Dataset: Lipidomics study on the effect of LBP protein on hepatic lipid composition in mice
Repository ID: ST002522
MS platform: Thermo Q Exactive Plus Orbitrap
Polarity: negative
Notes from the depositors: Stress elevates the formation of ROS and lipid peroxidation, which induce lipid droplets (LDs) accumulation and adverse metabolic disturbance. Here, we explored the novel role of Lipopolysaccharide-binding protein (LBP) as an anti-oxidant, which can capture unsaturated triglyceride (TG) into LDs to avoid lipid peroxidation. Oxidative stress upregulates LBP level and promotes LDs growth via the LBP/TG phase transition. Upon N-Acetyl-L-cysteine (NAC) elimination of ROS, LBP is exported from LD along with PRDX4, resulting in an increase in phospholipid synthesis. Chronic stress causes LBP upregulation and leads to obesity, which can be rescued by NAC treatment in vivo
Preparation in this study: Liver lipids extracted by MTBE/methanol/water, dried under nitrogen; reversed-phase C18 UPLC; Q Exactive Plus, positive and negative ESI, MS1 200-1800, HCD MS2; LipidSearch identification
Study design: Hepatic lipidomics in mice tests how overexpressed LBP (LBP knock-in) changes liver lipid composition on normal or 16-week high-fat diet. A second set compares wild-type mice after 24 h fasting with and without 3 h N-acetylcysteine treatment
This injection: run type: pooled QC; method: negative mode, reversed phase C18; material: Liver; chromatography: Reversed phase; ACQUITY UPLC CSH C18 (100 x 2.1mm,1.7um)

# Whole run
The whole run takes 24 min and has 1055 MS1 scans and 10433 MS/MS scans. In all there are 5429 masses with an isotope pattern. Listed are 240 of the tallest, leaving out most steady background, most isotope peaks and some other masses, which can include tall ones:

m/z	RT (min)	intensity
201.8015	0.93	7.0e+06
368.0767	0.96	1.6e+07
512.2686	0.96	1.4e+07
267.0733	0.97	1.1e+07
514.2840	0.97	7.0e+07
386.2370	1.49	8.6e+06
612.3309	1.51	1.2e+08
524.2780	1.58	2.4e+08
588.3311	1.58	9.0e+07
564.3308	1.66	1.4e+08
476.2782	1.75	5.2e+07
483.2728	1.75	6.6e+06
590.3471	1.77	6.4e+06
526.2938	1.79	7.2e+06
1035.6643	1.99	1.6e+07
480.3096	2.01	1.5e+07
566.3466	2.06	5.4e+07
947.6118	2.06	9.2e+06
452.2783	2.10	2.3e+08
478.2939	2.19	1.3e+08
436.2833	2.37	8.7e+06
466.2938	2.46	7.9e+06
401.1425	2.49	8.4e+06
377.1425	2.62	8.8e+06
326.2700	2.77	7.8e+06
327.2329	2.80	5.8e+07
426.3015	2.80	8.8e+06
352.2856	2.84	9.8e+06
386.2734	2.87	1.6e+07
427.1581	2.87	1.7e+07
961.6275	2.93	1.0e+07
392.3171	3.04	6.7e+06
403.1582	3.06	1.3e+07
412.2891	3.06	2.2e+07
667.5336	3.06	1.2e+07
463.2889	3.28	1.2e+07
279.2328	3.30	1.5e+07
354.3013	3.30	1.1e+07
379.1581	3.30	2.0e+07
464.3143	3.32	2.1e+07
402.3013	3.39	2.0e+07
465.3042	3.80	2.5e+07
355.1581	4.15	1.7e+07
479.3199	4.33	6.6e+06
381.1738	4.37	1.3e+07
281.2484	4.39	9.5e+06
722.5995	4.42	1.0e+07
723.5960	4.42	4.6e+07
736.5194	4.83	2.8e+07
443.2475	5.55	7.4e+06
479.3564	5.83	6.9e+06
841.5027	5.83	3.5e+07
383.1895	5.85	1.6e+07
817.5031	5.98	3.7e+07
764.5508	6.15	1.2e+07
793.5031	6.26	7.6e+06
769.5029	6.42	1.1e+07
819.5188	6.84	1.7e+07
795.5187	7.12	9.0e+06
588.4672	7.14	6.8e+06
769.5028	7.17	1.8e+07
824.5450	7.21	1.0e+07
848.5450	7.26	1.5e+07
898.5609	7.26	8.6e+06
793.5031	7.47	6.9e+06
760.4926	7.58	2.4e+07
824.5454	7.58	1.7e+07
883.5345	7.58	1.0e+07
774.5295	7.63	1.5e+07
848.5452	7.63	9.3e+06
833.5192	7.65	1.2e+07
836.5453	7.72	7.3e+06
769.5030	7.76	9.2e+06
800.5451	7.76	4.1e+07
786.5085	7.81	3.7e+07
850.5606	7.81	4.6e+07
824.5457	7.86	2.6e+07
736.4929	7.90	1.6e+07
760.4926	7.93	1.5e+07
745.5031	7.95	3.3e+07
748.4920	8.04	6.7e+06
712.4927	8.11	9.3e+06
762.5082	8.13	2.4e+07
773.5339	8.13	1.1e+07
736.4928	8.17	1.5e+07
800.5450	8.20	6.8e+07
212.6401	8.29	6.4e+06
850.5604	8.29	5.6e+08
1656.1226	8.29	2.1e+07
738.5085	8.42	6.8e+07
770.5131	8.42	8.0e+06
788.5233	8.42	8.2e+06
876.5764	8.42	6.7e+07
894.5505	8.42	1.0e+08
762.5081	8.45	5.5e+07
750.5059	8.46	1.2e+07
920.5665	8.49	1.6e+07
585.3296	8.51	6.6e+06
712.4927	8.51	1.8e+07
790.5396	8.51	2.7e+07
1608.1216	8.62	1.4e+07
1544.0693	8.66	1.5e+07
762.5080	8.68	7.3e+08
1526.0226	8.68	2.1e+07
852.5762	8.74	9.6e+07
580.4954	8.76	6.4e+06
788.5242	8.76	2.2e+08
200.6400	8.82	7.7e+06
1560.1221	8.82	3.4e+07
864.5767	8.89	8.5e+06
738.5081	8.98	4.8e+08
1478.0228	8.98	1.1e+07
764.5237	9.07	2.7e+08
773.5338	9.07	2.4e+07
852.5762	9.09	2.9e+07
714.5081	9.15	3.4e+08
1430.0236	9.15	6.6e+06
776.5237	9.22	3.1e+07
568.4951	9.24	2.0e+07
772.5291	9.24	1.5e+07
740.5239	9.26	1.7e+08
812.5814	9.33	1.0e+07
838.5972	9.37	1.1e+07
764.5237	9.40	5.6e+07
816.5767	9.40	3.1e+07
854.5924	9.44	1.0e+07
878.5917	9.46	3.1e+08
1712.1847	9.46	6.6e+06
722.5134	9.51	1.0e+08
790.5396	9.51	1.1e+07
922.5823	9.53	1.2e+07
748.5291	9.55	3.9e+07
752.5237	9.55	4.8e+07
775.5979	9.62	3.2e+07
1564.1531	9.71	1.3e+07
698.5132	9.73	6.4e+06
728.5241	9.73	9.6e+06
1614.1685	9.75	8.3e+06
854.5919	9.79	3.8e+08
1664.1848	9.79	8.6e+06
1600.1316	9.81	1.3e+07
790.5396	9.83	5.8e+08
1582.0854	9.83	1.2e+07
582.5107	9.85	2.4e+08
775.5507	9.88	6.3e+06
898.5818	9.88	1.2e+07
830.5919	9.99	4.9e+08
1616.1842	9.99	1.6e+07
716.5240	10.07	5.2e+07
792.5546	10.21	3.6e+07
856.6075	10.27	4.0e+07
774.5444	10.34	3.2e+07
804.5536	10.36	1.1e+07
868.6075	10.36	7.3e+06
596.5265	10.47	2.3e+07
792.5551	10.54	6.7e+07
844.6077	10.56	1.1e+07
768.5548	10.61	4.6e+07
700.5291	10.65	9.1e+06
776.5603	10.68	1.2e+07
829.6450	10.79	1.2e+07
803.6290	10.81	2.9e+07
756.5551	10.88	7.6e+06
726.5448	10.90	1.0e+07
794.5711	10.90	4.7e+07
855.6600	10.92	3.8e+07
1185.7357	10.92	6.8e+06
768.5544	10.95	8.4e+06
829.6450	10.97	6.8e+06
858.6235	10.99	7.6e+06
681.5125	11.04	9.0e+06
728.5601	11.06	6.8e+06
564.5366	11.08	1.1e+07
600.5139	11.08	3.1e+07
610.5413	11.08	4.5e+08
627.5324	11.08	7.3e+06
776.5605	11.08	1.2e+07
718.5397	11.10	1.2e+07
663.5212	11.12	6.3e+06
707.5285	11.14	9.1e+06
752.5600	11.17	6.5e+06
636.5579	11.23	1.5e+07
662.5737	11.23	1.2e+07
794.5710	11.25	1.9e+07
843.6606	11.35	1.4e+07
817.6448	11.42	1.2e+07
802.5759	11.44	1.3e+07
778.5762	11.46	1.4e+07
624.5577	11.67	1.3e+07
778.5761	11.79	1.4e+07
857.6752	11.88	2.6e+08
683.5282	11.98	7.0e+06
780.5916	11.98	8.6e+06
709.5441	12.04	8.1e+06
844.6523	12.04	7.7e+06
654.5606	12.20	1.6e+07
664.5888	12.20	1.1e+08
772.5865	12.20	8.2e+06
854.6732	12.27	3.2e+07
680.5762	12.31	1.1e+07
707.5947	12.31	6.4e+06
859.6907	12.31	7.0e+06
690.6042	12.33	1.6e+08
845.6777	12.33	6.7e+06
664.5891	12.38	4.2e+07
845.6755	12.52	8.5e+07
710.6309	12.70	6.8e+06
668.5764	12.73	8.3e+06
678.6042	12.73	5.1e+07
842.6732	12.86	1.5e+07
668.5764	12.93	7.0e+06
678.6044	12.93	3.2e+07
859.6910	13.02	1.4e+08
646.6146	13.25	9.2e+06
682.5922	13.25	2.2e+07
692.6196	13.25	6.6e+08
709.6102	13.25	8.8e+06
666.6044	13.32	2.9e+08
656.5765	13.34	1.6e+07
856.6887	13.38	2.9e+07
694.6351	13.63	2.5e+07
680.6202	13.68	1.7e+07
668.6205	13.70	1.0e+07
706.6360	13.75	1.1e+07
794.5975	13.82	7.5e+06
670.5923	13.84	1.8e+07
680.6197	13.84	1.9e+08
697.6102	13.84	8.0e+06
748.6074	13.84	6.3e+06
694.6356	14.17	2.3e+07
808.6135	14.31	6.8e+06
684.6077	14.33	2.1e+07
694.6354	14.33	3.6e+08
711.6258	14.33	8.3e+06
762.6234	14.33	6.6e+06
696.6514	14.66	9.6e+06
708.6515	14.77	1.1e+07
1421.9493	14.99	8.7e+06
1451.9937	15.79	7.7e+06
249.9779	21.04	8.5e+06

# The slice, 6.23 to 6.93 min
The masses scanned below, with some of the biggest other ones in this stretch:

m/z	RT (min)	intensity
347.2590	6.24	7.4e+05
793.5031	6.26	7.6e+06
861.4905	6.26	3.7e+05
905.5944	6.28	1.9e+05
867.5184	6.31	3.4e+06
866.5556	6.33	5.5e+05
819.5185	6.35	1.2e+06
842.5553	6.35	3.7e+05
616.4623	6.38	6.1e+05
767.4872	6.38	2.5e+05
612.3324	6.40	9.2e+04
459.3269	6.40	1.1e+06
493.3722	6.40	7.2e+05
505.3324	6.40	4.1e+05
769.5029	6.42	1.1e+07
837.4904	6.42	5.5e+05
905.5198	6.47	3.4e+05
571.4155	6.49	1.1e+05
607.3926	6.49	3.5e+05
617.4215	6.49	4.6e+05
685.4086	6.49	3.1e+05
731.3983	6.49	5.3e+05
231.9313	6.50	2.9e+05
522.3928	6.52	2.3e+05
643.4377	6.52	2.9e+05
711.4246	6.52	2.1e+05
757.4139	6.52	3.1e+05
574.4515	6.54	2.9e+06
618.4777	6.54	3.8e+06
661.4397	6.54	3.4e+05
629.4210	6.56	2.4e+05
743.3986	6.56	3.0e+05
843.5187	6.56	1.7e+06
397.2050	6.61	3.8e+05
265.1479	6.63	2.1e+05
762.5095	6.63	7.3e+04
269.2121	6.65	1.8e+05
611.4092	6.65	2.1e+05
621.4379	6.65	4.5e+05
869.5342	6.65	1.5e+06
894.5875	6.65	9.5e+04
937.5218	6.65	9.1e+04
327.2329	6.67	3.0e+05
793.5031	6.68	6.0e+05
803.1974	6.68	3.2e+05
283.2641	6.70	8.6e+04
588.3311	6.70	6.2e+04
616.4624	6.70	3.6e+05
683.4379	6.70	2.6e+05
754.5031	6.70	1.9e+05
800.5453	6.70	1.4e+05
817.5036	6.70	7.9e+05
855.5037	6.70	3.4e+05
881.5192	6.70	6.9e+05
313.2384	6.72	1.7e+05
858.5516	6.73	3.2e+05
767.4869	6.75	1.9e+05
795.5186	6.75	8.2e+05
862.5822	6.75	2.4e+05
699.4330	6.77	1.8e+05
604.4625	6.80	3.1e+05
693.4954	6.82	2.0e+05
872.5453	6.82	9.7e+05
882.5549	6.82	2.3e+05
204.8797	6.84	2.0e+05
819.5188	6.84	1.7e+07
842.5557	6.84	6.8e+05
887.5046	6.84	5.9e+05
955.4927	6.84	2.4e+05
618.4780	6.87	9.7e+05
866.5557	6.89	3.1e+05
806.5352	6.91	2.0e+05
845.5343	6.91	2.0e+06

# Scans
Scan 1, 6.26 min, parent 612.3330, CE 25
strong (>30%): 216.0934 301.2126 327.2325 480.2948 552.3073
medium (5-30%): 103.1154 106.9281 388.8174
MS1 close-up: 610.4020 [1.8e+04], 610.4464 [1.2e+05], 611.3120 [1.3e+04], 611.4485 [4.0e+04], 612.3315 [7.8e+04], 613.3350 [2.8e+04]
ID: Level 3: LPC 22:6 | C30H50NO7P | [M+HCOO]-.
Peaks:
m/z 216.0934 C17H12-•
m/z 327.2325 C22H31O2-

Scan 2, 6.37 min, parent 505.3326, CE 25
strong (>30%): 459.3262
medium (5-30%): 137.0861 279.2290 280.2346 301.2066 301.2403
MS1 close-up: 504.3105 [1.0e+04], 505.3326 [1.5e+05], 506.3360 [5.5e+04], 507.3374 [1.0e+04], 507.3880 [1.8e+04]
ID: Tentative composition C33H45O4-. A better scan would help confirm this.
Peaks:
m/z 459.3262 C32H43O2- (CH2O2 lost)

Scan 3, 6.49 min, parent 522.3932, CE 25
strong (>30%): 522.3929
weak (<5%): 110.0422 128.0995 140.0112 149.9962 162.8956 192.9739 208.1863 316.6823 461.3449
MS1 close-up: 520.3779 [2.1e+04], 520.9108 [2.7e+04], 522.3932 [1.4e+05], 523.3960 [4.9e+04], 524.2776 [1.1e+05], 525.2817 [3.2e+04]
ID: Tentative composition C27H57NO6P-.

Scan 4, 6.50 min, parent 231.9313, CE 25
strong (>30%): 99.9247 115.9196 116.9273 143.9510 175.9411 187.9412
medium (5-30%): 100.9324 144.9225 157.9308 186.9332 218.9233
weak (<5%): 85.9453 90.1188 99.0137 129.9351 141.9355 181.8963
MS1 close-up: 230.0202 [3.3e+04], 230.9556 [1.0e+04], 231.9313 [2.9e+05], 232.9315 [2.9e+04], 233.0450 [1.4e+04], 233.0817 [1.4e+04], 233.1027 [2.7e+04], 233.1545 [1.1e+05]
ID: Reads as inorganic or metal-containing ion.

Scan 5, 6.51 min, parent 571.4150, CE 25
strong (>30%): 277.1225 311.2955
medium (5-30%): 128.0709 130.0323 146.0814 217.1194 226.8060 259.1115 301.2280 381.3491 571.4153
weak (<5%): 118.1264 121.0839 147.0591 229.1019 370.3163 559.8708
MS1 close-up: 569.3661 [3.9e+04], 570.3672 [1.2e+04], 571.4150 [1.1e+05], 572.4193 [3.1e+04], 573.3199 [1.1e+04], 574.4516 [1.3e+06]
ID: Tentative formulas, best first: C31H59N2O5S- 0.40.

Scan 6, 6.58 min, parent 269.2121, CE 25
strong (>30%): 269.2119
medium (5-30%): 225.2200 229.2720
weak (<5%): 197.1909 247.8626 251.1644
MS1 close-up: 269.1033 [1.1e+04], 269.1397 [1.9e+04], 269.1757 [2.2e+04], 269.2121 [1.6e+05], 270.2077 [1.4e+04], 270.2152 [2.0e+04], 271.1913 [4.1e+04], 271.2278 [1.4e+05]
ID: The ion is C16H29O3-. A better scan would help confirm this.

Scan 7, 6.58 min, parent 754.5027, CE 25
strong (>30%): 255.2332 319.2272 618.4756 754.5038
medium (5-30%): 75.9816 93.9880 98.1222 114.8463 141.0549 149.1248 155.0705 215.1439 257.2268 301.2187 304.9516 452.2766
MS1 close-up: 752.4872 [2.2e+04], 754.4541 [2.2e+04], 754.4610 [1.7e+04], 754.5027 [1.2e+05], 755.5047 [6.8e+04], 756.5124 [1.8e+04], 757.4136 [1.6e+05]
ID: Ion C41H73NO9P-, likely [M-H]- of C41H74NO9P; structure open.
Peaks:
m/z 141.0549 C7H9O3-
m/z 155.0705 C8H11O3-
m/z 215.1439 C15H19O-
m/z 255.2332 C16H31O2-
m/z 257.2268 C19H29-
m/z 319.2272 C20H31O3-
m/z 452.2766 C21H43NO7P-
m/z 754.5038 precursor

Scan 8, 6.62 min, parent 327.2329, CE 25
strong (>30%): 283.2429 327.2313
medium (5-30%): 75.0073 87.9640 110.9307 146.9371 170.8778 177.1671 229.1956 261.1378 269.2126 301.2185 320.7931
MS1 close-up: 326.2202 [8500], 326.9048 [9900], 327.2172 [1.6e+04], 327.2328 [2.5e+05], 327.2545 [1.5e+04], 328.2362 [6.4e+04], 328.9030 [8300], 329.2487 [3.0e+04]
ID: The ion is C22H31O2-. A better scan would help confirm this.

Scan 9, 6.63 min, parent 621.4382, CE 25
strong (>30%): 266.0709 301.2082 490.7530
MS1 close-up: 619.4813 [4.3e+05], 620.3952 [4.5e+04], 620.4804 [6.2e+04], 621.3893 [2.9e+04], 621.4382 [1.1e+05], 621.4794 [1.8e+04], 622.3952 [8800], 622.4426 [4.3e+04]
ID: Tentative composition C36H61O8-. A better scan would help confirm this.

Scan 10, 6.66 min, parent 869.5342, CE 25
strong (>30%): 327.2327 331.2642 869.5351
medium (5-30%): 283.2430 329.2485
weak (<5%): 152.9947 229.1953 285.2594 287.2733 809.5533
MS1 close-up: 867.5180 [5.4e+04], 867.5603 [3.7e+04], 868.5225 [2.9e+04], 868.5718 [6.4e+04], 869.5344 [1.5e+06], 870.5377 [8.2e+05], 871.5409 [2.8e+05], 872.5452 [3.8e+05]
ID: PG 44:10, C50H79O10P, [M-H]-; phosphatidylglycerol (or its isomer BMP) by its class-specific fragments.
Peaks:
m/z 283.2430 C21H31-
m/z 327.2327 C22H31O2-
m/z 329.2485 C22H33O2-
m/z 331.2642 C22H35O2-
m/z 869.5351 precursor

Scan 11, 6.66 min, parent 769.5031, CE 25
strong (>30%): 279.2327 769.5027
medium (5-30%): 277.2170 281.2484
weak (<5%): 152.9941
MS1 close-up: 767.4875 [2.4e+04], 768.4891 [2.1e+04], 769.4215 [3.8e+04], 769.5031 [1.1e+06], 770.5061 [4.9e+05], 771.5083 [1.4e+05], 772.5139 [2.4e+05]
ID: Ion C42H74O10P-, likely [M-H]- of C42H75O10P; structure open.
Peaks:
m/z 277.2170 C18H29O2-
m/z 279.2327 C18H31O2-
m/z 281.2484 C18H33O2-
m/z 769.5027 precursor

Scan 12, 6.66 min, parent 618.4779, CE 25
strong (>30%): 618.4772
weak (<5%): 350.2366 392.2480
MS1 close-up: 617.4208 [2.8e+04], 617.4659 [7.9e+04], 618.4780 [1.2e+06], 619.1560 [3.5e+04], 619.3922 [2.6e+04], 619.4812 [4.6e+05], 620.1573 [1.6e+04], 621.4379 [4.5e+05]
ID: Ion C34H68NO6S-, likely [M-H]- of C34H69NO6S; structure open.
Candidates for C34H69NO6S [M-H]-, with the chance of each:
Sulfobacin A, CC(C)CCCCCCCCCCCC(O)CC(=O)NC(CS(=O)(=O)O)C(O)CCCCCCCCCCCC(C)C, p=39%
not listed, p=61%
Peaks:
m/z 350.2366 C17H36NO4S-
m/z 392.2480 C19H38NO5S-
m/z 618.4772 precursor

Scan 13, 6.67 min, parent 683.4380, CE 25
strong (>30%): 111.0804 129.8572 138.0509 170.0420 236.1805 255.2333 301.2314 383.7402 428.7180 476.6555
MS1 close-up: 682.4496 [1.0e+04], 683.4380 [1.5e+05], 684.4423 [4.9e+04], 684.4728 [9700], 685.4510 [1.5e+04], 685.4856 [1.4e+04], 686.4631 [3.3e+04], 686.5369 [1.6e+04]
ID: Tentative composition C37H63O11-. A better scan would help confirm this. Much of the strong signal is not assigned to this ion.

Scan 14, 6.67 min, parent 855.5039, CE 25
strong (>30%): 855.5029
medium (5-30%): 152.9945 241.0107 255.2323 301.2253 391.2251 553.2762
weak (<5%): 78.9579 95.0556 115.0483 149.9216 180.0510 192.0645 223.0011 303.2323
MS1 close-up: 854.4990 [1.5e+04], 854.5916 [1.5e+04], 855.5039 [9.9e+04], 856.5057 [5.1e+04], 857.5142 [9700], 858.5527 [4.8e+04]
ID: Ion C45H76O13P-, likely [M-H]- of C45H77O13P; structure open.
Peaks:
m/z 223.0011 C6H8O7P-
m/z 241.0107 C6H10O8P-
m/z 255.2323 C16H31O2-
m/z 391.2251 C19H36O6P-
m/z 553.2762 C25H46O11P-
m/z 855.5029 precursor

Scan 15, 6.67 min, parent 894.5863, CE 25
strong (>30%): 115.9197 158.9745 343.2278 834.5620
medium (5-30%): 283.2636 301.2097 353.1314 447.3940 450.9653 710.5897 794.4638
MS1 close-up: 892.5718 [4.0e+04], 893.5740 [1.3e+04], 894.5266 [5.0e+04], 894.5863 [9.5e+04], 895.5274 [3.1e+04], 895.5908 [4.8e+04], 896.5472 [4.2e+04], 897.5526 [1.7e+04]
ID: The ion is C49H85NO11P-.

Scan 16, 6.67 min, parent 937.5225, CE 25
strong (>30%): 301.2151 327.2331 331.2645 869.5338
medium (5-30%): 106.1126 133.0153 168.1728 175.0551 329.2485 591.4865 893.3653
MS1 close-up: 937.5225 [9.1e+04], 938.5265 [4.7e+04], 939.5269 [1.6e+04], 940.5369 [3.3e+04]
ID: Elutes with scan 10, and together they fit one molecule, C50H79O10P, as [M-H]- there and [M-H+HCOONa]- here. That would make the ion C51H79NaO12P-.
Peaks:
m/z 301.2151 C18H30NaO2-
m/z 327.2331 C22H31O2-
m/z 329.2485 C22H33O2-
m/z 331.2645 C22H35O2-
m/z 591.4865 C35H69NaO3P-
m/z 869.5338 C50H78O10P- (CHNaO2 lost)

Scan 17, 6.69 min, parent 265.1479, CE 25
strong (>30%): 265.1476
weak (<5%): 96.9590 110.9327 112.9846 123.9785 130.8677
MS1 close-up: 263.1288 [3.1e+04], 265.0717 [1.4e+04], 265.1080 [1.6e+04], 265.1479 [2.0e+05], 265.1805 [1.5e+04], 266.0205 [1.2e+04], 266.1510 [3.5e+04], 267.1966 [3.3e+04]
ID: The ion is C12H25O4S-. A better scan would help confirm this.

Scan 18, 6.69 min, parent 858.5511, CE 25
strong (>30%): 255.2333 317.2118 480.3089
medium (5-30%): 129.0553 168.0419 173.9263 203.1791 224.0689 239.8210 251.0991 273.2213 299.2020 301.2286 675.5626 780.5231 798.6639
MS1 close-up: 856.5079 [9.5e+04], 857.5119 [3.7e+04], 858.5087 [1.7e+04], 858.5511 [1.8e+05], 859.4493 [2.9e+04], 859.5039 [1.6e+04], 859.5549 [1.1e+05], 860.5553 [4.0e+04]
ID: A weak lead: PC 36:4;O2, C44H80NO10P, [M+HCOO]-.
Peaks:
m/z 129.0553 C6H9O3-
m/z 168.0419 C8H8O4-•
m/z 224.0689 C7H15NO5P-
m/z 255.2333 C16H31O2-
m/z 273.2213 C19H29O-
m/z 299.2020 C20H27O2-
m/z 317.2118 C20H29O3-
m/z 480.3089 C23H47NO7P-

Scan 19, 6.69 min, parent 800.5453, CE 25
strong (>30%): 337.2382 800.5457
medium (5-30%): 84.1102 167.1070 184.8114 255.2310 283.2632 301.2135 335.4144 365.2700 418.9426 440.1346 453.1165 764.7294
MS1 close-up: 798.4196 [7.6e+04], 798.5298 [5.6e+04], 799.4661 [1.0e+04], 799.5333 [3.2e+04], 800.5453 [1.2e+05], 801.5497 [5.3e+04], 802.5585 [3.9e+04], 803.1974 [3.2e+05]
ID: Ion C43H79NO10P-, likely [M-H]- of C43H80NO10P; structure open.
Peaks:
m/z 167.1070 C10H15O2-
m/z 283.2632 C18H35O2-
m/z 337.2382 C20H33O4-
m/z 365.2700 C22H37O4-
m/z 800.5457 precursor

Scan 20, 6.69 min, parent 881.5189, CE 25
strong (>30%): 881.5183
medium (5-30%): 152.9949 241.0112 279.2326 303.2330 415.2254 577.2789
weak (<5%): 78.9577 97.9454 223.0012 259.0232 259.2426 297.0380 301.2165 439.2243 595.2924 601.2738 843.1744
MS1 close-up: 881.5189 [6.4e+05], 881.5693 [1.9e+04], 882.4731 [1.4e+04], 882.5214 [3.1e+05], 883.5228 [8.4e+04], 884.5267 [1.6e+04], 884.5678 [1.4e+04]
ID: Lipid: PI 18:2_20:4 (C47H79O13P, [M-H]-). Double-bond positions are not determined.
Peaks:
m/z 152.9949 C3H6O5P-
m/z 223.0012 C6H8O7P-
m/z 241.0112 C6H10O8P-
m/z 259.0232 C6H12O9P-
m/z 259.2426 C19H31-
m/z 279.2326 C18H31O2-
m/z 297.0380 C9H14O9P-
m/z 301.2165 C20H29O2-
m/z 303.2330 C20H31O2-
m/z 415.2254 C21H36O6P-
m/z 439.2243 C23H36O6P-
m/z 577.2789 C27H46O11P-
m/z 881.5183 precursor

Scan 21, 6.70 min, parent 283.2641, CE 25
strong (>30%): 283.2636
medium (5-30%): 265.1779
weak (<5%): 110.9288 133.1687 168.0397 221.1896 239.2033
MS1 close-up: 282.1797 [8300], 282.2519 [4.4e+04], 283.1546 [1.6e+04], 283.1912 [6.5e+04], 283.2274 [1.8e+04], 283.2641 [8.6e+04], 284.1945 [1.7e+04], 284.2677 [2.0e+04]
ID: The ion is C18H35O2-. A better scan would help confirm this. The spectrum may be mixed.

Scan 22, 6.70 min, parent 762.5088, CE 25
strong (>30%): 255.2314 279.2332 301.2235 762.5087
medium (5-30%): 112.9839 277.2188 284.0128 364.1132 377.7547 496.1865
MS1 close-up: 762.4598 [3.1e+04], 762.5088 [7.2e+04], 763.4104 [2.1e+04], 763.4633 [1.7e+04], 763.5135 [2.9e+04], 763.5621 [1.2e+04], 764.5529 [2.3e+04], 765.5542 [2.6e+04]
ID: Tentative composition C43H73NO8P-. This spectrum alone may not be enough to confirm it.

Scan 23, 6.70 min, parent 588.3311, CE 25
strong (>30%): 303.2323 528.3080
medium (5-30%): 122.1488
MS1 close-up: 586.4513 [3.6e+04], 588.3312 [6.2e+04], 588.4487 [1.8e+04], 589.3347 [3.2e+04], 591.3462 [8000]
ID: Likely the lipid LPC 20:4 (C28H50NO7P, [M+HCOO]-).
Peaks:
m/z 303.2323 C20H31O2-
m/z 528.3080 C27H47NO7P- (C2H4O2 lost)

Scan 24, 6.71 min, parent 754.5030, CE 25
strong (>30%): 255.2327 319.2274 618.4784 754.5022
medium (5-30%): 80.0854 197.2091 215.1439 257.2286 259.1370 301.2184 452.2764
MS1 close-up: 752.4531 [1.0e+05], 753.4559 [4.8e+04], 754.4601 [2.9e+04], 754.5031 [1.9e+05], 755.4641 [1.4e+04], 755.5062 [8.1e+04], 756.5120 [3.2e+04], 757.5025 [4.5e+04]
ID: Ion C41H73NO9P-, likely [M-H]- of C41H74NO9P; structure open. Likely class: Glycerophospholipids.
Peaks:
m/z 215.1439 C15H19O-
m/z 255.2327 C16H31O2-
m/z 259.1370 C19H17N-•
m/z 319.2274 C20H31O3-
m/z 618.4784 C38H67O4P-•
m/z 754.5022 precursor

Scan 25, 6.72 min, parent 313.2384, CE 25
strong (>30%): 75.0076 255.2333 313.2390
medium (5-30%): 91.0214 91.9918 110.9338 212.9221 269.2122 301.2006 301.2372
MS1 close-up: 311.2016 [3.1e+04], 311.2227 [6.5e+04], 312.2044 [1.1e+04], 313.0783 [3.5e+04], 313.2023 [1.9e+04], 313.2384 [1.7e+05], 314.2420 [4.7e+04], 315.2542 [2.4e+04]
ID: Ion C18H33O4-, likely [M-H]- of C18H34O4; structure open.

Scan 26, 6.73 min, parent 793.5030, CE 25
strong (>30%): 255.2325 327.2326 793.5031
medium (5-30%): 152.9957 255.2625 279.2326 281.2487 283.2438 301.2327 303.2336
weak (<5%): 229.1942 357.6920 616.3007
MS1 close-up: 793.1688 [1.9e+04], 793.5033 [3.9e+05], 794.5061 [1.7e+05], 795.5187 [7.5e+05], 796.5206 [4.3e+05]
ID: PG 38:6, C44H75O10P, [M-H]-; phosphatidylglycerol (or its isomer BMP) by its class-specific fragments. Sum composition; the individual chains are not resolved.
Peaks:
m/z 152.9957 C3H6O5P-
m/z 255.2325 C16H31O2-
m/z 279.2326 C18H31O2-
m/z 281.2487 C18H33O2-
m/z 283.2438 C21H31-
m/z 303.2336 C20H31O2-
m/z 327.2326 C22H31O2-
m/z 793.5031 precursor

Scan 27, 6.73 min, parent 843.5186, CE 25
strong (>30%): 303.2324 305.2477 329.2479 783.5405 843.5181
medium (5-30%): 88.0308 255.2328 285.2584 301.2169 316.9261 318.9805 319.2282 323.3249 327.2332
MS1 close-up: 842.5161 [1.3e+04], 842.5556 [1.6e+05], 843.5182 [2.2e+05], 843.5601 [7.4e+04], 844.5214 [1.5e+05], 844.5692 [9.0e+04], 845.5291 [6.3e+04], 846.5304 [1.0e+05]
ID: Ion C48H76O10P-, likely [M-H]- of C48H77O10P; structure open. Likely class: Glycerophospholipids.
Peaks:
m/z 255.2328 C16H31O2-
m/z 285.2584 C21H33-
m/z 301.2169 C20H29O2-
m/z 303.2324 C20H31O2-
m/z 305.2477 C20H33O2-
m/z 319.2282 C20H31O3-
m/z 327.2332 C22H31O2-
m/z 329.2479 C22H33O2-
m/z 843.5181 precursor

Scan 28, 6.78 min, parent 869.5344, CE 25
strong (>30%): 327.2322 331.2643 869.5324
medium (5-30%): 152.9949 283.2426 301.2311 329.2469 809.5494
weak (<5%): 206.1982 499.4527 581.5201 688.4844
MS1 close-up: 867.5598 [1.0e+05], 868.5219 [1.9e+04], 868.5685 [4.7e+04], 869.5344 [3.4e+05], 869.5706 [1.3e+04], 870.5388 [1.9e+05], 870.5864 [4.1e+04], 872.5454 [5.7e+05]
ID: Fragments are those of a phosphatidylglycerol (or its isomer BMP). Mass fits PG 44:10, C50H79O10P, as [M-H]-. Only the total of carbons and double bonds is known.
Peaks:
m/z 152.9949 C3H6O5P-
m/z 283.2426 C21H31-
m/z 327.2322 C22H31O2-
m/z 331.2643 C22H35O2-
m/z 499.4527 C34H59O2-
m/z 869.5324 precursor

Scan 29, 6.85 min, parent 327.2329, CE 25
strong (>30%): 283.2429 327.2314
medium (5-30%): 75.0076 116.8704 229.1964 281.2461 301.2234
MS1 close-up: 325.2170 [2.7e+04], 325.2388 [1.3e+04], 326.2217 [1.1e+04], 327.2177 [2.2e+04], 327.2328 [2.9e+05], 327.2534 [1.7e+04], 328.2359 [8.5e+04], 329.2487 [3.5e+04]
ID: The ion is C22H31O2-. Possibly formed in the source.
Peaks:
m/z 229.1964 C17H25- (C5H6O2 lost)
m/z 283.2429 C21H31- (CO2 lost)
m/z 327.2314 precursor

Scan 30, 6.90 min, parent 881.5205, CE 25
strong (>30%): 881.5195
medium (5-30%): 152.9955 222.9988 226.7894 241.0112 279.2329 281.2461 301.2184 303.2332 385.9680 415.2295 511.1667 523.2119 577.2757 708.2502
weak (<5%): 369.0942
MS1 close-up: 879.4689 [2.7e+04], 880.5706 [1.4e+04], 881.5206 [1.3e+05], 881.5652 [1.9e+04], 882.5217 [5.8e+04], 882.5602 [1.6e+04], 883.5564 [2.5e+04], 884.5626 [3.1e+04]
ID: [M-H]- of PI 18:2_20:4, C47H79O13P (rule-based lipid annotation).
Peaks:
m/z 152.9955 C3H6O5P-
m/z 241.0112 C6H10O8P-
m/z 279.2329 C18H31O2-
m/z 303.2332 C20H31O2-
m/z 369.0942 C13H22O10P-
m/z 385.9680 C13H7O12P-•
m/z 881.5195 precursor

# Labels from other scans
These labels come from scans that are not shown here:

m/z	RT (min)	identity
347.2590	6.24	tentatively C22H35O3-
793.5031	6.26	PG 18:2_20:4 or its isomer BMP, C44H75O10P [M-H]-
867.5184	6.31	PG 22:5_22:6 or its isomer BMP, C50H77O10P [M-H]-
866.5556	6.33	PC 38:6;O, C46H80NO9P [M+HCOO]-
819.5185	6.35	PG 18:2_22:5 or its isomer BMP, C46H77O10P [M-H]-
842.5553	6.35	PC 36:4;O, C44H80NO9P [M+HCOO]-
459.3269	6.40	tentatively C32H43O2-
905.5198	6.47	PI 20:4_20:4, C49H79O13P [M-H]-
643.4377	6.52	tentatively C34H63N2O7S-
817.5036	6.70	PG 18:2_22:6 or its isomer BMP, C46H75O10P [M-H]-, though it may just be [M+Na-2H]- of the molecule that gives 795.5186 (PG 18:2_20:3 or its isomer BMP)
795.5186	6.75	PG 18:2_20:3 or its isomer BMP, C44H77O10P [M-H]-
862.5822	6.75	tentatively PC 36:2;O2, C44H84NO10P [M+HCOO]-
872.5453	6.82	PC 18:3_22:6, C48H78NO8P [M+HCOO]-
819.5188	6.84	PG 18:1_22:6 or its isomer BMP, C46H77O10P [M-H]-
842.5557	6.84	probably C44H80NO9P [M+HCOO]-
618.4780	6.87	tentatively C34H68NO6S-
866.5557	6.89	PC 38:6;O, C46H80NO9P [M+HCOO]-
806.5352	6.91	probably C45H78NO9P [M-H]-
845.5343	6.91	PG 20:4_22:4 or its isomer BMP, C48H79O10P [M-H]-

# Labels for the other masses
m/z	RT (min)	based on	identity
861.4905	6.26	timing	probably [M-H+HCOONa]- of the molecule that gives 793.5031 (PG 18:2_20:4 or its isomer BMP)
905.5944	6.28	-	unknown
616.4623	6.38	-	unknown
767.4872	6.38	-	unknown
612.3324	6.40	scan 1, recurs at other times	LPC 22:6, C30H50NO7P [M+HCOO]- (perhaps background, or a peak's tail)
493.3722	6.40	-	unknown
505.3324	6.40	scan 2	tentatively C33H45O4-
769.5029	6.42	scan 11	probably C42H75O10P [M-H]-
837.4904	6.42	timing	probably [M-H+HCOONa]- of the molecule that gives 769.5029 (C42H75O10P)
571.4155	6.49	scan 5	unknown
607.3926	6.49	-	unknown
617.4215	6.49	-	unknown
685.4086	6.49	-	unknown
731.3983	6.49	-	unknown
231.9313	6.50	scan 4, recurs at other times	probably an inorganic or metal-containing ion (perhaps background, or a peak's tail)
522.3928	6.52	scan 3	tentatively C27H57NO6P-
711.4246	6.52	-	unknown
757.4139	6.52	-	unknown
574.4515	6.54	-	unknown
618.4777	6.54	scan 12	probably C34H69NO6S [M-H]-
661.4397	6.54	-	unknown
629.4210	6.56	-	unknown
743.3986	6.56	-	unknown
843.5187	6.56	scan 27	probably C48H77O10P [M-H]-
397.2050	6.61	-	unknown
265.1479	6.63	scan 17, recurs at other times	probably C12H25O4S- (perhaps background, or a peak's tail)
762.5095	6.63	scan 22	tentatively C43H73NO8P-
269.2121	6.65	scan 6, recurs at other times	probably C16H29O3- (perhaps background, or a peak's tail)
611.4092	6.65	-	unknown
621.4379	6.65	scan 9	tentatively C36H61O8-
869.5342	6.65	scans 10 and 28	PG 44:10 or its isomer BMP, C50H79O10P [M-H]-
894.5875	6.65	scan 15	probably C49H85NO11P-
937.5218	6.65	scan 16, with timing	probably [M-H+HCOONa]- of the molecule that gives 869.5342 (PG 44:10 or its isomer BMP)
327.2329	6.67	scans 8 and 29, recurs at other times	probably C22H31O2- (perhaps background, or a peak's tail)
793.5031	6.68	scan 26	PG 38:6 or its isomer BMP, C44H75O10P [M-H]-
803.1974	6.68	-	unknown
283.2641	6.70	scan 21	probably C18H35O2- (the spectrum may be mixed)
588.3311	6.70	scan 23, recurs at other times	likely LPC 20:4, C28H50NO7P [M+HCOO]- (perhaps background, or a peak's tail)
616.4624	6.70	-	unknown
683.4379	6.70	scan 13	tentatively C37H63O11- (the spectrum may be mixed)
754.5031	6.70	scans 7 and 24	probably C41H74NO9P [M-H]-
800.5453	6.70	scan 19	probably C43H80NO10P [M-H]-
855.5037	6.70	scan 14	probably C45H77O13P [M-H]-
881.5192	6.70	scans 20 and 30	PI 18:2_20:4, C47H79O13P [M-H]-
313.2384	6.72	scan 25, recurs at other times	probably C18H34O4 [M-H]- (perhaps background, or a peak's tail)
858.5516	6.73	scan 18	tentatively PC 36:4;O2, C44H80NO10P [M+HCOO]-
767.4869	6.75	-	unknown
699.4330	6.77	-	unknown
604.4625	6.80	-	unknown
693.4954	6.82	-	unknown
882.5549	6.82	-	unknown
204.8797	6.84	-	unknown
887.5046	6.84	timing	probably [M-H+HCOONa]- of the molecule that gives 819.5188 (PG 18:1_22:6 or its isomer BMP)
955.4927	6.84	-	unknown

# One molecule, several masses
- At 6.26 min, 2 masses probably come from one molecule, PG 18:2_20:4 or its isomer BMP (C44H75O10P): 793.5031 [M-H]- and 861.4905 [M-H+HCOONa]-.
- At 6.42 min, 2 masses probably come from one molecule, C42H75O10P: 769.5029 [M-H]- and 837.4904 [M-H+HCOONa]-.
- At 6.65 min, 2 masses probably come from one molecule, PG 44:10 or its isomer BMP (C50H79O10P): 869.5342 [M-H]- and 937.5218 [M-H+HCOONa]-.
- At 6.84 min, 2 masses probably come from one molecule, PG 18:1_22:6 or its isomer BMP (C46H77O10P): 819.5188 [M-H]- and 887.5046 [M-H+HCOONa]-.